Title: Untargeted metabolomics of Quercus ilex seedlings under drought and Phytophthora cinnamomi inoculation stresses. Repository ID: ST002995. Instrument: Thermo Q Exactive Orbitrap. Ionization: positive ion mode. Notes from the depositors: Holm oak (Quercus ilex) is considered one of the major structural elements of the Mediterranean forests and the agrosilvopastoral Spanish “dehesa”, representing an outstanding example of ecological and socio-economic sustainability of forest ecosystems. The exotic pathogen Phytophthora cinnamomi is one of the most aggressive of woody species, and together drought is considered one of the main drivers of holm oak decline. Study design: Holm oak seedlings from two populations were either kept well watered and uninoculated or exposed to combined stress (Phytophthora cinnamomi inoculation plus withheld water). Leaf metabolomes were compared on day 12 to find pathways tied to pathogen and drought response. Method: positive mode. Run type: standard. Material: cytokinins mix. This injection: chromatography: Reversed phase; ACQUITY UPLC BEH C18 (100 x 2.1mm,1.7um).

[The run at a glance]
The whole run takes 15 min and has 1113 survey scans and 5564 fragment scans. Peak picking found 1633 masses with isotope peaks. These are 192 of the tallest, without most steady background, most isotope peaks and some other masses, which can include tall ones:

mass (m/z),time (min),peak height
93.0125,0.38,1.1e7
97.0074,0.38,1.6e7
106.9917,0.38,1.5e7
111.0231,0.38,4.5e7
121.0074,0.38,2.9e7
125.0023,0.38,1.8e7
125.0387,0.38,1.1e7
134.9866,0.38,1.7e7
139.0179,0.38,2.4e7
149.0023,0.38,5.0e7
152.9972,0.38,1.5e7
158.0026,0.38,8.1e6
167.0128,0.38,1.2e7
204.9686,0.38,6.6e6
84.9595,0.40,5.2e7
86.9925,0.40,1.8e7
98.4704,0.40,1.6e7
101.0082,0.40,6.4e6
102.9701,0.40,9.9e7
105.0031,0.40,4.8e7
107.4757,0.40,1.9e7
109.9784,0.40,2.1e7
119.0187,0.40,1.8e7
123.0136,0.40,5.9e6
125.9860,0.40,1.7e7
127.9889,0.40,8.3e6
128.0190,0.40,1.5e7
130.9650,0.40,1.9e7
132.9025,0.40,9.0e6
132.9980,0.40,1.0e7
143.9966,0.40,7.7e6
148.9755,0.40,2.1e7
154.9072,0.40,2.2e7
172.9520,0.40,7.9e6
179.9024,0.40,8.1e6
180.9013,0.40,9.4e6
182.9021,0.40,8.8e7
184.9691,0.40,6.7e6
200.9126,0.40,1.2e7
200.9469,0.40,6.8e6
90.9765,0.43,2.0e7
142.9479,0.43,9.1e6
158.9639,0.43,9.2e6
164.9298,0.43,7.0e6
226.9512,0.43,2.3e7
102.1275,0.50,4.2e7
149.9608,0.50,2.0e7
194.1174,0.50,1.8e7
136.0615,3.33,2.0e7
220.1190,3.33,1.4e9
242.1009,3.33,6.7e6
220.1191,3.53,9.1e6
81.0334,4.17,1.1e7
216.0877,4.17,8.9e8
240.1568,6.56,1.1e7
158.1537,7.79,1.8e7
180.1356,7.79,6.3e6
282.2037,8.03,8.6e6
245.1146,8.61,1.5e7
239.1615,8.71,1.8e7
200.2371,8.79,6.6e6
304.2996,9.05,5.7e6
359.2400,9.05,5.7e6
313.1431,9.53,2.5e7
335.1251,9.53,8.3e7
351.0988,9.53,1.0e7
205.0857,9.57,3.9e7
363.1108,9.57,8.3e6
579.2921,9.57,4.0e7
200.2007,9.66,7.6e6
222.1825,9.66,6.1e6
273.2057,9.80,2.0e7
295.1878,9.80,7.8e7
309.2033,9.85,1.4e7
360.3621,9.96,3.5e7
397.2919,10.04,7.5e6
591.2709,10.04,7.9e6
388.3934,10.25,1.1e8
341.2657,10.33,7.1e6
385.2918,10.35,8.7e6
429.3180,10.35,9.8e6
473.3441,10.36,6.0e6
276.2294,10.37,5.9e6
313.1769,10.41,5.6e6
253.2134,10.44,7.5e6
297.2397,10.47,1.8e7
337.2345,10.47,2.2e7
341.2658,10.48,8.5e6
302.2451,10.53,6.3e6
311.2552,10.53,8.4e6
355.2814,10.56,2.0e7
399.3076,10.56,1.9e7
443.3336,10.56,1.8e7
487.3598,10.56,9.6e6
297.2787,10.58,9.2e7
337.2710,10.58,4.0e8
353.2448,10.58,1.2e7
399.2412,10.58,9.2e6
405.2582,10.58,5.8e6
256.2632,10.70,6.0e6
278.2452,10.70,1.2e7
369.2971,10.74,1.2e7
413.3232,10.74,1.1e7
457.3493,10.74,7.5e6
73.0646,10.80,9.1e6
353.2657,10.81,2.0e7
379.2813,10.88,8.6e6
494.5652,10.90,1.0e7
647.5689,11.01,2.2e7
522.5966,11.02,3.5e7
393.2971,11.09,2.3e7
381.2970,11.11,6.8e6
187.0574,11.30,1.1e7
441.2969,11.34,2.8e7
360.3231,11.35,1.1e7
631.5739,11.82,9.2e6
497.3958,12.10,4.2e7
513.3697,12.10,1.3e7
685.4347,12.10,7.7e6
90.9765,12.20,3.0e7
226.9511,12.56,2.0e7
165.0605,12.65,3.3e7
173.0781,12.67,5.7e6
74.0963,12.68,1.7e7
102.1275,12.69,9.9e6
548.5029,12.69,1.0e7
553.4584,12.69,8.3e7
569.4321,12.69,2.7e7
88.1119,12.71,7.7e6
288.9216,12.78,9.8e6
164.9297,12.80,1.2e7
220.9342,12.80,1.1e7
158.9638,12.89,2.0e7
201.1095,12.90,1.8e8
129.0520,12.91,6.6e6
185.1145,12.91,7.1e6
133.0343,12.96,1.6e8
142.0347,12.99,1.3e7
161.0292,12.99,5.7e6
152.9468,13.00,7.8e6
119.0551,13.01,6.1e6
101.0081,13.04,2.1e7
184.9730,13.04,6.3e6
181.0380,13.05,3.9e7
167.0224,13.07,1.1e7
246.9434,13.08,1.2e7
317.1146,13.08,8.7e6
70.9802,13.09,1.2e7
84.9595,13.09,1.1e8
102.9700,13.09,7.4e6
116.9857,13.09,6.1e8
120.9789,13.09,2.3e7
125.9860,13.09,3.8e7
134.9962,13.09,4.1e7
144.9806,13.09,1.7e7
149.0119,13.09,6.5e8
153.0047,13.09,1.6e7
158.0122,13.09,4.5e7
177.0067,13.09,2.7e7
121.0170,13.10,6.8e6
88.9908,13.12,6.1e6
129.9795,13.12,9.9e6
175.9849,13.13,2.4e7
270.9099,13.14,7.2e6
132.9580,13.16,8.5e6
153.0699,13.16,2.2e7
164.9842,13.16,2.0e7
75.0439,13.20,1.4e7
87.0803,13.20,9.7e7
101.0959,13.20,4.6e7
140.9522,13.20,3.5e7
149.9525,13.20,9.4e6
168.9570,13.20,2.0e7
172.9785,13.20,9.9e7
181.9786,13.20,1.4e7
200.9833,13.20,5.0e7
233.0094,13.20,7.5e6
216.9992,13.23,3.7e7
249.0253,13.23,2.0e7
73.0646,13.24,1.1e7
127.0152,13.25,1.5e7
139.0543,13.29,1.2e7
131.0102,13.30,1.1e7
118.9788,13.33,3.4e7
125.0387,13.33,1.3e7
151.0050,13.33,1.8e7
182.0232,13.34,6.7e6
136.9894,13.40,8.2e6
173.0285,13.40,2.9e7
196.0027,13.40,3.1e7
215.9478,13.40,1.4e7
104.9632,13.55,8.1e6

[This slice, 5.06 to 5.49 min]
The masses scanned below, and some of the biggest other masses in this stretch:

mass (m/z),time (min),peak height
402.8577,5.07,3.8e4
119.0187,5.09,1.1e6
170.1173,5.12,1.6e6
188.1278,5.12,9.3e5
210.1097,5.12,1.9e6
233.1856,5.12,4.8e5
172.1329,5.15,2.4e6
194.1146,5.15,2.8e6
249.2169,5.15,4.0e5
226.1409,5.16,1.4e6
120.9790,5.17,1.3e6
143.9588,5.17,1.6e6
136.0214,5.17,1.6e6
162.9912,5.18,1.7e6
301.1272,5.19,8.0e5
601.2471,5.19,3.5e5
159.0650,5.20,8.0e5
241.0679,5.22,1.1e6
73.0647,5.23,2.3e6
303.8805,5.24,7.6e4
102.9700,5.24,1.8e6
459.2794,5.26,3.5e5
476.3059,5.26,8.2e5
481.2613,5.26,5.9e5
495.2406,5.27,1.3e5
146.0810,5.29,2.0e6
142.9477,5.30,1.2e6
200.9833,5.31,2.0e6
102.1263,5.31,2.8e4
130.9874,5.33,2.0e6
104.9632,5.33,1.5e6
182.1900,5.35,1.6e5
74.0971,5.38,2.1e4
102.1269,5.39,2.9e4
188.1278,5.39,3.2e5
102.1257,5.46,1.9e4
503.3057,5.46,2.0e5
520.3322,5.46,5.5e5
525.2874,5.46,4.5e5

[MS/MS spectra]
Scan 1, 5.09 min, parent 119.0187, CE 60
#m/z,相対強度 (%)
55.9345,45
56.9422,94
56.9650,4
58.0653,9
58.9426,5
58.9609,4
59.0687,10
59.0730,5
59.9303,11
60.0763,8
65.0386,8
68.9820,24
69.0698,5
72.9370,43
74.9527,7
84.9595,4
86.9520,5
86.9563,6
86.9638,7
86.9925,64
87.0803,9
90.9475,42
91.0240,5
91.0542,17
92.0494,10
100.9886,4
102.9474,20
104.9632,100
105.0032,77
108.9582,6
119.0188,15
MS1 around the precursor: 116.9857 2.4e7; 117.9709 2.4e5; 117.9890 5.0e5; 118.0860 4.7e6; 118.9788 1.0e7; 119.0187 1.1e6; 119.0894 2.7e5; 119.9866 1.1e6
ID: Reads as inorganic or metal-containing ion. Estimated probability 0.80. The spectrum may be mixed.

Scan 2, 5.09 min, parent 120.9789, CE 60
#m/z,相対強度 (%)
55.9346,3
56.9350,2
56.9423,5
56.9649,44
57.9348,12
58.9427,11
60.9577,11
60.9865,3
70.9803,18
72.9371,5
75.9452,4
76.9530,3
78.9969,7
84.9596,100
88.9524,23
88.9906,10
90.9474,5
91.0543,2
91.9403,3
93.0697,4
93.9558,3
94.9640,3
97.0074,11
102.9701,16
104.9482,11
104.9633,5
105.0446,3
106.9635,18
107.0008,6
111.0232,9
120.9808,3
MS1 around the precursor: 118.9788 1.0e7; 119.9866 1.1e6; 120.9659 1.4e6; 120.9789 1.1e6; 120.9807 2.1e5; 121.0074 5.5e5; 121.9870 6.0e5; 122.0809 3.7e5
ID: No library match. No confident formula. The spectrum may be mixed.

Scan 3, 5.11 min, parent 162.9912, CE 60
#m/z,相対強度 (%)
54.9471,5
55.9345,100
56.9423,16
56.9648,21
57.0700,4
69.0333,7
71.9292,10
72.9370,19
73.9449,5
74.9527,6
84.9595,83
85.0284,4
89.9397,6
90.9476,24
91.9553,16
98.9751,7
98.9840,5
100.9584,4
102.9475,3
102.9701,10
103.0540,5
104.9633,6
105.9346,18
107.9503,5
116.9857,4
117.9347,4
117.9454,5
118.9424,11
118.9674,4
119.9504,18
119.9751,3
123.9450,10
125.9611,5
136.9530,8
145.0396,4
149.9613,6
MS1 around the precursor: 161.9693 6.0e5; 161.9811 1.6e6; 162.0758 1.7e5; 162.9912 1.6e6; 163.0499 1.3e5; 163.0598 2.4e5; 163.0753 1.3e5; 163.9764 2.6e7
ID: Reads as inorganic or metal-containing ion. Estimated probability 0.80.

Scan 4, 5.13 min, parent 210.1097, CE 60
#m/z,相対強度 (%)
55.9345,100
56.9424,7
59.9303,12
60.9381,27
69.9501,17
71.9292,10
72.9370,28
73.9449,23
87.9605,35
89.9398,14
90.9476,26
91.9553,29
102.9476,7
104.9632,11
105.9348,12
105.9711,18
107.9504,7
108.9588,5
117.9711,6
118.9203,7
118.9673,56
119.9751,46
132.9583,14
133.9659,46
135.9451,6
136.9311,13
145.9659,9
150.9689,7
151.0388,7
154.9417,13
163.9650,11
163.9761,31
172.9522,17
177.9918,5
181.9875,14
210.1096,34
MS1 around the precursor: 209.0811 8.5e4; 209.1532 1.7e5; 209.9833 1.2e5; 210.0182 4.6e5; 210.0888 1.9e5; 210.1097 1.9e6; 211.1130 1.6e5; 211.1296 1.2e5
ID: Ion formula probably C9H17NNaO3+. This ion alone may not settle the call. Some main peaks are unassigned, so the spectrum may be mixed.

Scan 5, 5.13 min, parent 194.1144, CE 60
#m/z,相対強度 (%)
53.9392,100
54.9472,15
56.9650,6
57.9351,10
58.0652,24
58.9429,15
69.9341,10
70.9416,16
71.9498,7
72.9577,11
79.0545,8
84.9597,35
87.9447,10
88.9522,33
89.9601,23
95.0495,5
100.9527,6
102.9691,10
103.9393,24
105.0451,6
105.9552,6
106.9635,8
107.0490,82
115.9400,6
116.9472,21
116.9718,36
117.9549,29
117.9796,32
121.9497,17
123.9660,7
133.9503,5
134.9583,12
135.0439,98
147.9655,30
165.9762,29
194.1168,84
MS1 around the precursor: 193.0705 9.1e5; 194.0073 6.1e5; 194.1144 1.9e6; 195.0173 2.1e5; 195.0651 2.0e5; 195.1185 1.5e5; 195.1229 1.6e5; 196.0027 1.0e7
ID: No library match. No confident formula.

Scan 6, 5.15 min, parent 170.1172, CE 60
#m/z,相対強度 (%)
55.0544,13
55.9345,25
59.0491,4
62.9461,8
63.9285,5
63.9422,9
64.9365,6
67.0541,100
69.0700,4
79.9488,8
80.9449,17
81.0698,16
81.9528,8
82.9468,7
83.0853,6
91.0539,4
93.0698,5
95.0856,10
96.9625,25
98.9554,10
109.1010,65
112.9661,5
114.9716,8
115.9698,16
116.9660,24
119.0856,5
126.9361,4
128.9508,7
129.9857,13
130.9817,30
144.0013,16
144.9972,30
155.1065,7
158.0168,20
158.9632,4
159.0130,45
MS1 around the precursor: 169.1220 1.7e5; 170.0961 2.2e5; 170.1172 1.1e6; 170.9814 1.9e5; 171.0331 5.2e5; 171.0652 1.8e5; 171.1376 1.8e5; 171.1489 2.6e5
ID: Ion formula probably C9H16NO2+. Some main peaks are unassigned, so the spectrum may be mixed.

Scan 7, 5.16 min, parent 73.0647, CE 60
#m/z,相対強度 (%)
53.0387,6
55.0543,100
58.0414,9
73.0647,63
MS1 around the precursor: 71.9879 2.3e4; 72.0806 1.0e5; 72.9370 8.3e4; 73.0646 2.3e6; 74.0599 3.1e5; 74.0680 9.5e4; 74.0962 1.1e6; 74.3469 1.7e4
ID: Ion C4H9O+, likely [M+H]+ of C4H8O; structure open. Estimated probability 0.95. Class: Organooxygen compounds.
Annotated peaks: 55.0543: C4H7+ (loss of H2O); 73.0647: C4H9O+ (precursor)
Ranked candidates for C4H8O [M+H]+: 30% Butanone, CCC(C)=O; 11% 2-methylpropanal, CC(C)C=O; 59% none of these

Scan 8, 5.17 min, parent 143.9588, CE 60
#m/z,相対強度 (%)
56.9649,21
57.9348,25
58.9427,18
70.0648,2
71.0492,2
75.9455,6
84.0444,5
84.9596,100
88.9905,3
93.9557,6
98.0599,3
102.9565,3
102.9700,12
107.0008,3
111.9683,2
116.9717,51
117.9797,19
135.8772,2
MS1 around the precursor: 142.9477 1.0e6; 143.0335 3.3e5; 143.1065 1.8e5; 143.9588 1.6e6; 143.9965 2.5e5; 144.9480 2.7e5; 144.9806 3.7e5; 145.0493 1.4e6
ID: Reads as inorganic or metal-containing ion. Estimated probability 0.80.

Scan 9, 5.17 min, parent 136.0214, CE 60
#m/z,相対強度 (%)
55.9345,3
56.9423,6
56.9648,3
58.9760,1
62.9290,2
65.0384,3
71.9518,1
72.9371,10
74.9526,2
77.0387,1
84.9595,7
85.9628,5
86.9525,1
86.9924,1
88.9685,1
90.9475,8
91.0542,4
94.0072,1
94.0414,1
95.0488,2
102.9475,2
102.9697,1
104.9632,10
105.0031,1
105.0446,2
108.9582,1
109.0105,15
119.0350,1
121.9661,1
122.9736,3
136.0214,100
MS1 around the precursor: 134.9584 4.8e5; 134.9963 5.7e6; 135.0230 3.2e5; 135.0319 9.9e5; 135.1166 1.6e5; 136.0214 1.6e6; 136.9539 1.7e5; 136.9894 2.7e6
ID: The ion is C7H6NS+.

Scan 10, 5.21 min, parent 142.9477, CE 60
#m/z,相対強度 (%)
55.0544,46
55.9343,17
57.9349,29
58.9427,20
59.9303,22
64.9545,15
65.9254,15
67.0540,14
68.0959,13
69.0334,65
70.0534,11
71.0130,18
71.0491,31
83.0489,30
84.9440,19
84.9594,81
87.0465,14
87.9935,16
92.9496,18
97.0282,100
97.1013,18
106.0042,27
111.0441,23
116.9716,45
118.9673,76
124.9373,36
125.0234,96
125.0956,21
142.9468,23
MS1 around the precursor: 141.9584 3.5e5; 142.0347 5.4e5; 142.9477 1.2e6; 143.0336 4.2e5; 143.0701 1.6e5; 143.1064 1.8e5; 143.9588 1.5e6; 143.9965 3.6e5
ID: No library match. No confident formula. Losses from the precursor: H2O to 124.9373.

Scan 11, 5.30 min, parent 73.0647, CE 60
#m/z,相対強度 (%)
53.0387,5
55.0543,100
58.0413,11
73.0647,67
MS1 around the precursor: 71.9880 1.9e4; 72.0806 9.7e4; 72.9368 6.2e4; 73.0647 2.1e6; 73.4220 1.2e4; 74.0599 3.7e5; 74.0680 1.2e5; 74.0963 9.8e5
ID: Ion C4H9O+, likely [M+H]+ of C4H8O; structure open. Estimated probability 0.95. Class: Organooxygen compounds.
Annotated peaks: 55.0543: C4H7+ (loss of H2O); 73.0647: C4H9O+ (precursor)
Ranked candidates for C4H8O [M+H]+: 30% Butanone, CCC(C)=O; 11% 2-methylpropanal, CC(C)C=O; 59% none of these

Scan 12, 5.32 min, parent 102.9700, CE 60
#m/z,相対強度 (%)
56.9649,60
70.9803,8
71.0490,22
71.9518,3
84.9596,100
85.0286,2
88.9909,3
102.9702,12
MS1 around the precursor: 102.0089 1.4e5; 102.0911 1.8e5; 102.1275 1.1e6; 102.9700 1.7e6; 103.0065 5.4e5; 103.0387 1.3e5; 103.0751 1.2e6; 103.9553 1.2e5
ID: Reads as inorganic or metal-containing ion. Estimated probability 0.80. The spectrum may be mixed.

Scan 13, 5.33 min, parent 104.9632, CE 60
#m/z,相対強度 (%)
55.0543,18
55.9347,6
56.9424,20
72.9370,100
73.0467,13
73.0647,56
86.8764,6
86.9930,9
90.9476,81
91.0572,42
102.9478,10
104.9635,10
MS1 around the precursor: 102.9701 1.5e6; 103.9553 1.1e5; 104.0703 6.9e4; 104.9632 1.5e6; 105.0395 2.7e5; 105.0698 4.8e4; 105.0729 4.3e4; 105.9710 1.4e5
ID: Probably not a sample metabolite as such: iron adduct ion, FeCH5O2+. Estimated probability 0.97.

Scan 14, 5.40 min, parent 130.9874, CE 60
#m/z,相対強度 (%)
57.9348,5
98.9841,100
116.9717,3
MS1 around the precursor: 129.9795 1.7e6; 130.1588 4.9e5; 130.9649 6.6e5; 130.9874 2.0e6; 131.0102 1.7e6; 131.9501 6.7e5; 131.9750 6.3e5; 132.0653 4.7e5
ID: Reads as inorganic or metal-containing ion. Estimated probability 0.80. The spectrum may be mixed.

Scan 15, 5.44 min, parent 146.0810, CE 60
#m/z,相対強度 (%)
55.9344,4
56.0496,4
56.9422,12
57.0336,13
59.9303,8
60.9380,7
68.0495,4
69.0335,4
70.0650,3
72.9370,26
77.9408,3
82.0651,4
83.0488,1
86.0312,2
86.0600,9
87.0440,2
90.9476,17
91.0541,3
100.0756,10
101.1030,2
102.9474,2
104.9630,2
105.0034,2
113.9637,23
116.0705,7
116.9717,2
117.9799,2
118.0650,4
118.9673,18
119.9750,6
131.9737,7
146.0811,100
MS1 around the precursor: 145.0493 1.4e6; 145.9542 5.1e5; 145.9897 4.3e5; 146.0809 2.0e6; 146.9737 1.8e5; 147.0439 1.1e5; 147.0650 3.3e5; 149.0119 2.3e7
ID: Ion formula probably C6H12NO3+.

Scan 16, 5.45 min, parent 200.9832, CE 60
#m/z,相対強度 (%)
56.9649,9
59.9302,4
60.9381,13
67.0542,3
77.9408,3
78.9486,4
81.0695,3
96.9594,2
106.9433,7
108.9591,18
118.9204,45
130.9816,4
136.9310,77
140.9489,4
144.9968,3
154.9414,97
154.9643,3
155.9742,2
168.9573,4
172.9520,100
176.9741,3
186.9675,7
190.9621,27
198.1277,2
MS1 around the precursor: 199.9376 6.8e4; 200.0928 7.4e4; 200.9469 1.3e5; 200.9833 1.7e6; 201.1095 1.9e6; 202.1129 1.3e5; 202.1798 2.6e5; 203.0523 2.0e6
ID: Reads as inorganic or metal-containing ion. Estimated probability 0.80. The spectrum may be mixed.

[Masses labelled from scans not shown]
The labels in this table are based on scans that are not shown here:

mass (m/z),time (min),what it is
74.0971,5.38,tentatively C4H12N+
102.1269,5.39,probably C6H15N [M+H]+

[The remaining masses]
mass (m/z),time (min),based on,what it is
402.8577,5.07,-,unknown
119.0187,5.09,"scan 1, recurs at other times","probably an inorganic or metal-containing ion (perhaps background, or a peak's tail)"
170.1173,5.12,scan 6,tentatively C9H16NO2+ (the spectrum may be mixed)
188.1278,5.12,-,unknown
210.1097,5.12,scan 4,tentatively C9H17NNaO3+ (the spectrum may be mixed)
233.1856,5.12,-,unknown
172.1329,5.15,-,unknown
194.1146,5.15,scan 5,unknown
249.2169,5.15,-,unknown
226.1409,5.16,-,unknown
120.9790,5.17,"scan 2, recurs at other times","unknown (perhaps background, or a peak's tail)"
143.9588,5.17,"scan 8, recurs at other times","probably an inorganic or metal-containing ion (perhaps background, or a peak's tail)"
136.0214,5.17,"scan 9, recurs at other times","probably C7H6NS+ (perhaps background, or a peak's tail)"
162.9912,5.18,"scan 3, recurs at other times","probably an inorganic or metal-containing ion (perhaps background, or a peak's tail)"
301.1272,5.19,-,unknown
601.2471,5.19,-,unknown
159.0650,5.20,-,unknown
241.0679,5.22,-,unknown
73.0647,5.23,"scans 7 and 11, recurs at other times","probably C4H8O [M+H]+ (perhaps background, or a peak's tail)"
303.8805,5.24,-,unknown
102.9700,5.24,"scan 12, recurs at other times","probably an inorganic or metal-containing ion (perhaps background, or a peak's tail)"
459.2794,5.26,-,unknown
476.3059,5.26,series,"probably an ethoxylated polymer, in a series 44.026 Da apart in neutral mass"
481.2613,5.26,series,"probably an ethoxylated polymer, in a series 44.026 Da apart in neutral mass"
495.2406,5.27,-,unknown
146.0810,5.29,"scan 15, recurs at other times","tentatively C6H12NO3+ (perhaps background, or a peak's tail)"
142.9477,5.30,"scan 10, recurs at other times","unknown (perhaps background, or a peak's tail)"
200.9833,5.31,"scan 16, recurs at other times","probably an inorganic or metal-containing ion (perhaps background, or a peak's tail)"
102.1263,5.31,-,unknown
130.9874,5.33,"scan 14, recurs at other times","probably an inorganic or metal-containing ion (perhaps background, or a peak's tail)"
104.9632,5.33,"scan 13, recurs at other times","probably an iron adduct ion (perhaps background, or a peak's tail)"
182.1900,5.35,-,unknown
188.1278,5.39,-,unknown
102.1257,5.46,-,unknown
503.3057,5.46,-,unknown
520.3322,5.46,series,"probably an ethoxylated polymer, in a series 44.026 Da apart in neutral mass"
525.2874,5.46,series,"probably an ethoxylated polymer, in a series 44.026 Da apart in neutral mass"